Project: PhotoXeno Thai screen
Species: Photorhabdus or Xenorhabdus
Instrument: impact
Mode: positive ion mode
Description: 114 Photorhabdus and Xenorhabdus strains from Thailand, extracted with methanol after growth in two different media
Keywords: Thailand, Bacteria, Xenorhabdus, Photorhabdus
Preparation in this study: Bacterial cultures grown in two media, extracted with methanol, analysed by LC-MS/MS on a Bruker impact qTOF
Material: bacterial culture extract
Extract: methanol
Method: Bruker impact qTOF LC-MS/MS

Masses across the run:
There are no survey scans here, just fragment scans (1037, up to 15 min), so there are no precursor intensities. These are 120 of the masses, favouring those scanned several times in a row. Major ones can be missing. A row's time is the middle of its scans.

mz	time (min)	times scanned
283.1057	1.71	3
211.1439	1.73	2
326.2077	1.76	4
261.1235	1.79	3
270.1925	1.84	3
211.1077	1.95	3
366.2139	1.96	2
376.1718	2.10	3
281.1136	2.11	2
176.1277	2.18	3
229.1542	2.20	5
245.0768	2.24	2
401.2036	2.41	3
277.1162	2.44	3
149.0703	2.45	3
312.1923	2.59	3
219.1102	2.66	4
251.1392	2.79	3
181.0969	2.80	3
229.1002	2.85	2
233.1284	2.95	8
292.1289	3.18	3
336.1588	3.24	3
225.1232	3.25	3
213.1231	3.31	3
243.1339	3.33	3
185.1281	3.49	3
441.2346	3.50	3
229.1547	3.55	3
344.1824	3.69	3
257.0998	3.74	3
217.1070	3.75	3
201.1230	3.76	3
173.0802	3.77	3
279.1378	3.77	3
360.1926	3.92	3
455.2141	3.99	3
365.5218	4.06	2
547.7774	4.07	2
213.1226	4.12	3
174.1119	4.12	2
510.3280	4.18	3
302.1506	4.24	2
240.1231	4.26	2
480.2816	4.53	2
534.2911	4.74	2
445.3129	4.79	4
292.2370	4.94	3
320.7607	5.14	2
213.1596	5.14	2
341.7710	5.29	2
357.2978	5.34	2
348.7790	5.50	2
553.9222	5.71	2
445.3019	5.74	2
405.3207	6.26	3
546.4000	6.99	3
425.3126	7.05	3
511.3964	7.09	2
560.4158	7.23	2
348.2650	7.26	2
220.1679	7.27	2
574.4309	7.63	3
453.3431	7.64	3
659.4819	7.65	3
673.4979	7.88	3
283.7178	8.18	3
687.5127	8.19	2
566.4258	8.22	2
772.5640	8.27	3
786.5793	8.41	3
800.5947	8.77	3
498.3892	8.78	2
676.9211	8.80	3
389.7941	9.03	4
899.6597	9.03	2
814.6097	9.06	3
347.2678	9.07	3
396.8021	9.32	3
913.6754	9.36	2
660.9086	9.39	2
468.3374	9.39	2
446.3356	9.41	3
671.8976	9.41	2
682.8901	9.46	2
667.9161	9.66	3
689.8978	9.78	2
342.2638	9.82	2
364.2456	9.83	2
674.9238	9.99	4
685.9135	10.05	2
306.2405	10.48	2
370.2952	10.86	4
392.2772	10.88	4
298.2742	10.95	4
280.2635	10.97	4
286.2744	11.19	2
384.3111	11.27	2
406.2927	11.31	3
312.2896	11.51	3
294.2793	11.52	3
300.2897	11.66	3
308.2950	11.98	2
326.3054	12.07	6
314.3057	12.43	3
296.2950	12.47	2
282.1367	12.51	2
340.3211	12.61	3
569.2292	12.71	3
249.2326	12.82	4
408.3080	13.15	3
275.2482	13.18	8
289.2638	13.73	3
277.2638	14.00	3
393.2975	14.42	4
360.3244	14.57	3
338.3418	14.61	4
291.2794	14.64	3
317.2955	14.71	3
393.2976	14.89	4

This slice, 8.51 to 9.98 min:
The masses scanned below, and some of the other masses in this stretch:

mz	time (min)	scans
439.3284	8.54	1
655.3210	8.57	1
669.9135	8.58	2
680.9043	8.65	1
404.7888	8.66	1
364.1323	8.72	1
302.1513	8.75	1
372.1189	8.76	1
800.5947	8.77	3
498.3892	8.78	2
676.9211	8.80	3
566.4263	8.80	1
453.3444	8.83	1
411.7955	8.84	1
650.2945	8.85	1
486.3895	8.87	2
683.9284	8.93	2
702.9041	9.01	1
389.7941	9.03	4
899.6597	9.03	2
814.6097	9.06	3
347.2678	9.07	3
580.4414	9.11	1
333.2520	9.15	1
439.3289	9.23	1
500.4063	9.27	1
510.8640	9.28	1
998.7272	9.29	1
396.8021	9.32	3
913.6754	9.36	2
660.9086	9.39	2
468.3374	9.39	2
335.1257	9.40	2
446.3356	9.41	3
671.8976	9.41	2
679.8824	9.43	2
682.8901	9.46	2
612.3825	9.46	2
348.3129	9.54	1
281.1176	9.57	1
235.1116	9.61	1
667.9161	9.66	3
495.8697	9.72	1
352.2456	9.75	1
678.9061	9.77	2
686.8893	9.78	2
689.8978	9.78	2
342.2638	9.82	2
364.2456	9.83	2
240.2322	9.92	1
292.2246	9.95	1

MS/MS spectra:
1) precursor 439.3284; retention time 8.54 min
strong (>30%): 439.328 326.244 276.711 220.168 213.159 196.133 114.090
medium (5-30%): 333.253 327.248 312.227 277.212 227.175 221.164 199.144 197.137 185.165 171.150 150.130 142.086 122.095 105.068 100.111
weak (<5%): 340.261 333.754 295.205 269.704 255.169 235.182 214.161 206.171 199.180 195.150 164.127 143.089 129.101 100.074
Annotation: Tentative formulas, best first: C28H43N2O2+, score 0.35. Low-mass fragments fit 100.111 C6H14N+.

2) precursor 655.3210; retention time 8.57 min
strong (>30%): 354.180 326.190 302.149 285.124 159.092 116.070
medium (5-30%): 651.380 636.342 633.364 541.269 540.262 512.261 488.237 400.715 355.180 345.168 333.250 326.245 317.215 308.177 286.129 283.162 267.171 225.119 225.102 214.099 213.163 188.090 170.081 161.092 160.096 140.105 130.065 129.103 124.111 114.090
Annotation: Ion C36H43N6O6+, likely [M+H]+ of C36H42N6O6; structure open. Estimated probability 0.92.
Peak formulas, by exact mass:
540.262 = C31H34N5O4+
326.190 = C24H24N+
317.215 = C14H29N4O4+
225.119 = C6H17N4O5+
225.102 = C14H13N2O+
213.163 = C16H21+
170.081 = C8H12NO3+
161.092 = C6H13N2O3+
159.092 = C10H11N2+
140.105 = C8H14NO+
130.065 = C9H8N+
124.111 = C8H14N+
116.070 = C5H10NO2+
114.090 = C6H12NO+
Structure candidates for C36H42N6O6 [M+H]+, most likely first:
Xeneprotide B, CC(C)CC(=O)NC1C(=O)NC(Cc2c[nH]c3ccccc23)C(=O)NC(Cc2c[nH]c3ccccc23)C(=O)N2CCCC2C(=O)OC1C: 0.51
something else: 0.49

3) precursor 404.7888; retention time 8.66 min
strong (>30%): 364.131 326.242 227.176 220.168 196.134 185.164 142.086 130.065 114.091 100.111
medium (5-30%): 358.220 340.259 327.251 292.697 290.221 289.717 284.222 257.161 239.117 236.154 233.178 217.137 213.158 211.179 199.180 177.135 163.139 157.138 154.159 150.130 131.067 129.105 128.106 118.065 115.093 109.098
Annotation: Low-mass fragments fit 154.159 C10H20N+, 100.111 C6H14N+.

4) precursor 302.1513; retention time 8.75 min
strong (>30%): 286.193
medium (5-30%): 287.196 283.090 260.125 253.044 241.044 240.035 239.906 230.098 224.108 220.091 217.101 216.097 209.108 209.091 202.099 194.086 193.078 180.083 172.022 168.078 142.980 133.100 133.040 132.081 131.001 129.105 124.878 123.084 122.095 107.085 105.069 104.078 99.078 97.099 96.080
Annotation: Low-mass fragments fit 97.099 C7H13+.

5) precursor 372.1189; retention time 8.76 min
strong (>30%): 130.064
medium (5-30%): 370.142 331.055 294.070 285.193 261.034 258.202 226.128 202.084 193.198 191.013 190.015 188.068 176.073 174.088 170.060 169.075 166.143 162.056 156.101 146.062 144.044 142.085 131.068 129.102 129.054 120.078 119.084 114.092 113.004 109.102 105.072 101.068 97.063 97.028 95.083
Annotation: Tentative formulas, best first: C15H22N3O6S+, score 0.09. Low-mass fragments fit 109.102 C8H13+.

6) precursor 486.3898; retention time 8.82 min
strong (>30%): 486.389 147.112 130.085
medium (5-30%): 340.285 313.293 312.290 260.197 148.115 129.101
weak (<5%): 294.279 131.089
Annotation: Ion C26H52N3O5+, likely [M+H]+ of C26H51N3O5; structure open. Estimated probability 1.00. Likely class: Polypeptides.
Peak formulas, by exact mass:
486.389 = C26H52N3O5+ (precursor)
340.285 = C20H38NO3+
312.290 = C19H38NO2+
147.112 = C6H15N2O2+
130.085 = C6H12NO2+
Structure candidates for C26H51N3O5 [M+H]+, most likely first:
CCCCCCCCCCCC(O)CC(=O)NC(C(=O)NC(CCCCN)C(=O)O)C(C)CC (in silico): 0.09
CCCCCCCCCCCC(O)CC(=O)NC(CC(C)C)C(=O)NC(CCCCN)C(=O)O (in silico): 0.04
something else: 0.87

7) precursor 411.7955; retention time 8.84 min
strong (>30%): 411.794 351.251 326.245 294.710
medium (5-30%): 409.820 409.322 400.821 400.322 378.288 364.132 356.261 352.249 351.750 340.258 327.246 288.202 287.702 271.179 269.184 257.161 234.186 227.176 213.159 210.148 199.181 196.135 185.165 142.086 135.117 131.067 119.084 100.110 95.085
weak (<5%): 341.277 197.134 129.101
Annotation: Low-mass fragments fit 135.117 C10H15+, 100.110 C6H14N+.

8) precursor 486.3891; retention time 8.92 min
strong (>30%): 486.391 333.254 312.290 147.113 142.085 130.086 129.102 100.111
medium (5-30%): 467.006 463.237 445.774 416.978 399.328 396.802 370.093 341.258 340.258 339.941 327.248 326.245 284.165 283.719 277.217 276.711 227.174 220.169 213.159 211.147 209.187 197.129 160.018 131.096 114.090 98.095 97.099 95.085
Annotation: Ion C26H52N3O5+, likely [M+H]+ of C26H51N3O5; structure open. Estimated probability 0.89. Likely class: Polypeptides. A better scan would help confirm this.
Peak formulas, by exact mass:
486.391 = C26H52N3O5+ (precursor)
327.248 = C19H35O4+
326.245 = C17H32N3O3+
312.290 = C19H38NO2+
227.174 = C12H23N2O2+
220.169 = C14H22NO+
213.159 = C11H21N2O2+
211.147 = C16H19+
197.129 = C10H17N2O2+
147.113 = C6H15N2O2+
142.085 = C7H12NO2+
130.086 = C6H12NO2+
114.090 = C6H12NO+
100.111 = C6H14N+
98.095 = C6H12N+
97.099 = C7H13+
95.085 = C7H11+
Structure candidates for C26H51N3O5 [M+H]+, most likely first:
CCCCCCCCCCCC(O)CC(=O)NC(C(=O)NC(CCCCN)C(=O)O)C(C)CC (in silico): 0.08
CCCCCCCCCCCC(O)CC(=O)NC(CC(C)C)C(=O)NC(CCCCN)C(=O)O (in silico): 0.03
something else: 0.89

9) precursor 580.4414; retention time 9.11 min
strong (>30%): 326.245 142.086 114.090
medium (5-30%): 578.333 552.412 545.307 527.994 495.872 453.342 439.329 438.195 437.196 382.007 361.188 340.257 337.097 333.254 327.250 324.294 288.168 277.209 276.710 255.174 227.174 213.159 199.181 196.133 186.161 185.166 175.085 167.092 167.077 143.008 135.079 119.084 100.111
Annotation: Precursor loses C2H4 to 552.412. Low-mass fragments fit 100.111 C6H14N+.

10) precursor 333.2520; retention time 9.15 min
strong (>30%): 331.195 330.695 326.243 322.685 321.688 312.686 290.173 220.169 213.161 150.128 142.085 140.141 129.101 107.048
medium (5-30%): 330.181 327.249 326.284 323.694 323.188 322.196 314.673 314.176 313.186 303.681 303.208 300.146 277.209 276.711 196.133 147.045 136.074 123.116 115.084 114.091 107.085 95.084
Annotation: Low-mass fragments fit 150.128 C10H16N+, 140.141 C9H18N+, 115.084 C5H11N2O+.

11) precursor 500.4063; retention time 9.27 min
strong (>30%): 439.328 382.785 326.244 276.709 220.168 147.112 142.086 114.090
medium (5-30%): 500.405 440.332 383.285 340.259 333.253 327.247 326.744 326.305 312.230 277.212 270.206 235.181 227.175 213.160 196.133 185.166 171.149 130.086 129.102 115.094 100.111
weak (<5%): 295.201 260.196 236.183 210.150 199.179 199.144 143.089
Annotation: Ion C27H54N3O5+, likely [M+H]+ of C27H53N3O5; structure open. Estimated probability 0.93.
Peak formulas, by exact mass:
500.405 = C27H54N3O5+ (precursor)
383.285 = C21H39N2O4+
340.259 = C18H34N3O3+
326.305 = C20H40NO2+
326.244 = C17H32N3O3+
277.212 = C13H29N2O4+
270.206 = C15H28NO3+
235.181 = C14H23N2O+
220.168 = C14H22NO+
199.144 = C10H19N2O2+
196.133 = C11H18NO2+
185.166 = C10H21N2O+
171.149 = C9H19N2O+
147.112 = C6H15N2O2+
142.086 = C7H12NO2+
130.086 = C6H12NO2+
114.090 = C6H12NO+
100.111 = C6H14N+

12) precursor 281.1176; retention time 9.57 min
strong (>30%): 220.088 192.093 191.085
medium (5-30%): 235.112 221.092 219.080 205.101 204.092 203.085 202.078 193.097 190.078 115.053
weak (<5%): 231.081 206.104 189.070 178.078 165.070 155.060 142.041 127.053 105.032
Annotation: C18H16O3, seen as [M+H]+. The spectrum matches xenofuranone, COC1=C(c2ccccc2)C(Cc2ccccc2)OC1=O (MSI level 2). Class: Organoheterocyclic compounds > Dihydrofurans.
Peak formulas, by exact mass:
235.112 = C17H15O+ loss of CH2O2
231.081 = C17H11O+
219.080 = C16H11O+ loss of C2H6O2
205.101 = C16H13+ loss of C2H4O3
203.085 = C16H11+ loss of C2H6O3
191.085 = C15H11+ loss of C3H6O3
189.070 = C15H9+ loss of C3H8O3
165.070 = C13H9+
127.053 = C10H7+
115.053 = C9H7+
105.032 = C7H5O+

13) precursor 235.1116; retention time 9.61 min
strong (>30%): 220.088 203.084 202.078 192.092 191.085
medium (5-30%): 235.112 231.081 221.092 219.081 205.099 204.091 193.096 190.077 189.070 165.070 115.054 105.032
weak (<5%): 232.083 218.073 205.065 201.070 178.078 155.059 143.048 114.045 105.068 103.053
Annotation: Composition C17H15O+; not identified further. Estimated probability 1.00.
Peak formulas, by exact mass:
235.112 = C17H15O+ (precursor)
219.081 = C16H11O+ loss of CH4
205.099 = C16H13+ loss of CH2O
203.084 = C16H11+ loss of CH4O
201.070 = C16H9+
191.085 = C15H11+ loss of C2H4O
189.070 = C15H9+ loss of C2H6O
165.070 = C13H9+ loss of C4H6O
115.054 = C9H7+
105.032 = C7H5O+

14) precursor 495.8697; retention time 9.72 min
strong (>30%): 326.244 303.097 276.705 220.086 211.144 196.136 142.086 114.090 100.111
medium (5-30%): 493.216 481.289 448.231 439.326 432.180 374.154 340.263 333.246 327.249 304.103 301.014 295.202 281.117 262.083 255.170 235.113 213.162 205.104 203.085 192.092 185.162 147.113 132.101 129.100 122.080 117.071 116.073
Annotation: Low-mass fragments fit 122.080 C4H12NO3+, 100.111 C6H14N+.

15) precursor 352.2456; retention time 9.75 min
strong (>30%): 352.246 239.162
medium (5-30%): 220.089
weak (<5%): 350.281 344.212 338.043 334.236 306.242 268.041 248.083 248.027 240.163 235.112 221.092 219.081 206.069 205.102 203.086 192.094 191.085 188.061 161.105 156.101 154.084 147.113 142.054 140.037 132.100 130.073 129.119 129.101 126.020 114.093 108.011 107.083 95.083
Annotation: Ion C18H35NNaO4+, likely [M+Na]+ of C18H35NO4; structure open. Estimated probability 0.82. Likely class: Carboxylic acids and derivatives. This ion alone may not settle the call.
Peak formulas, by exact mass:
352.246 = C18H35NNaO4+ (precursor)
334.236 = C18H33NNaO3+ loss of H2O
306.242 = C17H33NNaO2+ loss of CH2O2
156.101 = C8H14NO2+
132.100 = C6H14NO2+

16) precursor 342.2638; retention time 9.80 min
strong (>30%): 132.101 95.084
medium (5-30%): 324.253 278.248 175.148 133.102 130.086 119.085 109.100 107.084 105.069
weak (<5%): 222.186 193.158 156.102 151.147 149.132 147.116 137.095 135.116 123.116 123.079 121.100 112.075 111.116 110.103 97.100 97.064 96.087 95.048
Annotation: Best ion formula, uncertain: C19H36NO4+. Estimated probability 0.75.
Peak formulas, by exact mass:
324.253 = C19H34NO3+ loss of H2O
278.248 = C18H32NO+ loss of CH2O2 + H2O
175.148 = C13H19+
147.116 = C11H15+
132.101 = C6H14NO2+
130.086 = C6H12NO2+
123.116 = C9H15+
119.085 = C9H11+
109.100 = C8H13+
107.084 = C8H11+
105.069 = C8H9+
95.084 = C7H11+

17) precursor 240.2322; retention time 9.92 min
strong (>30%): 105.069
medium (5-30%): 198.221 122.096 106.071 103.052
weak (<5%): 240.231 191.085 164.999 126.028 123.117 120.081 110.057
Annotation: Composition C15H30NO+; not identified further. Estimated probability 0.94.
Peak formulas, by exact mass:
240.231 = C15H30NO+ (precursor)
198.221 = C13H28N+ loss of C2H2O
122.096 = C8H12N+
105.069 = C8H9+

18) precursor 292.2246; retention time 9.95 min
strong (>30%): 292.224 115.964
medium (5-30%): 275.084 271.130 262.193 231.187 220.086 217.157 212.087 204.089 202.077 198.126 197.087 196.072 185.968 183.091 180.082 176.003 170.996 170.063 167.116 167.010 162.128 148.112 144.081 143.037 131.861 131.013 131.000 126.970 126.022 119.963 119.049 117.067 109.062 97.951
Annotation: Composition C16H31NNaO2+; not identified further. This ion alone may not settle the call. Some main peaks are unassigned, so the spectrum may be mixed.

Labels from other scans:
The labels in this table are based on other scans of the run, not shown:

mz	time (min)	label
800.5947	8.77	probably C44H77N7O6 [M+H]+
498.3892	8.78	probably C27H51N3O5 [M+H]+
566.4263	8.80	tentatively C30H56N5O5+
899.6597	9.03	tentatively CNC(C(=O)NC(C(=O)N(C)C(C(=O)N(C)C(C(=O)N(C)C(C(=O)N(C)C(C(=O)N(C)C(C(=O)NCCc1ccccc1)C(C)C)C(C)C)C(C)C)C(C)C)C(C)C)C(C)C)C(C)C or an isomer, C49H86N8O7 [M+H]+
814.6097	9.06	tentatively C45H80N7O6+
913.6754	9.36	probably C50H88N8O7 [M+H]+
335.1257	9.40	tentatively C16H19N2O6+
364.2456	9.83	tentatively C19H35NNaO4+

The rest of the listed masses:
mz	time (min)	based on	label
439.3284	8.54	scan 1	no label
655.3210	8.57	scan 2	probably C36H42N6O6 [M+H]+
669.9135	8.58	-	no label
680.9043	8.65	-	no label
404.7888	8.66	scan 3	no label
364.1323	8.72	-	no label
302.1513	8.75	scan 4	no label
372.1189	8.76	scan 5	no label
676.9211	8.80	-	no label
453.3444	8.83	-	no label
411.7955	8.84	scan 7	no label
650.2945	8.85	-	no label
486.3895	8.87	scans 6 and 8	probably C26H51N3O5 [M+H]+
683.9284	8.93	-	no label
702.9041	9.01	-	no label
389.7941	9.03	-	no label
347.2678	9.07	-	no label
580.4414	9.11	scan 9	no label
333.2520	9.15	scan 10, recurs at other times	no label (perhaps background, or a peak's tail)
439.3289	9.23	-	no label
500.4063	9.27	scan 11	probably C27H53N3O5 [M+H]+
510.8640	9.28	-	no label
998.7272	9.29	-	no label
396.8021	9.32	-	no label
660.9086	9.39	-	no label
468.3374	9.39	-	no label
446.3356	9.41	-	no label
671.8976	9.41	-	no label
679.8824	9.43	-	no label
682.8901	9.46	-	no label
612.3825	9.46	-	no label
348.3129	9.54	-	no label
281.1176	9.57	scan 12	putatively xenofuranone, C18H16O3 [M+H]+
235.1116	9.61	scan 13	C17H15O+
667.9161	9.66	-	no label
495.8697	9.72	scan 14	no label
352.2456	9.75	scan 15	probably C18H35NO4 [M+Na]+
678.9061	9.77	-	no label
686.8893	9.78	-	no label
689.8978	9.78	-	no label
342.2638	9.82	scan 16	tentatively C19H36NO4+
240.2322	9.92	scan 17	C15H30NO+
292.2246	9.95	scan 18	probably C16H31NNaO2+ (the spectrum may be mixed)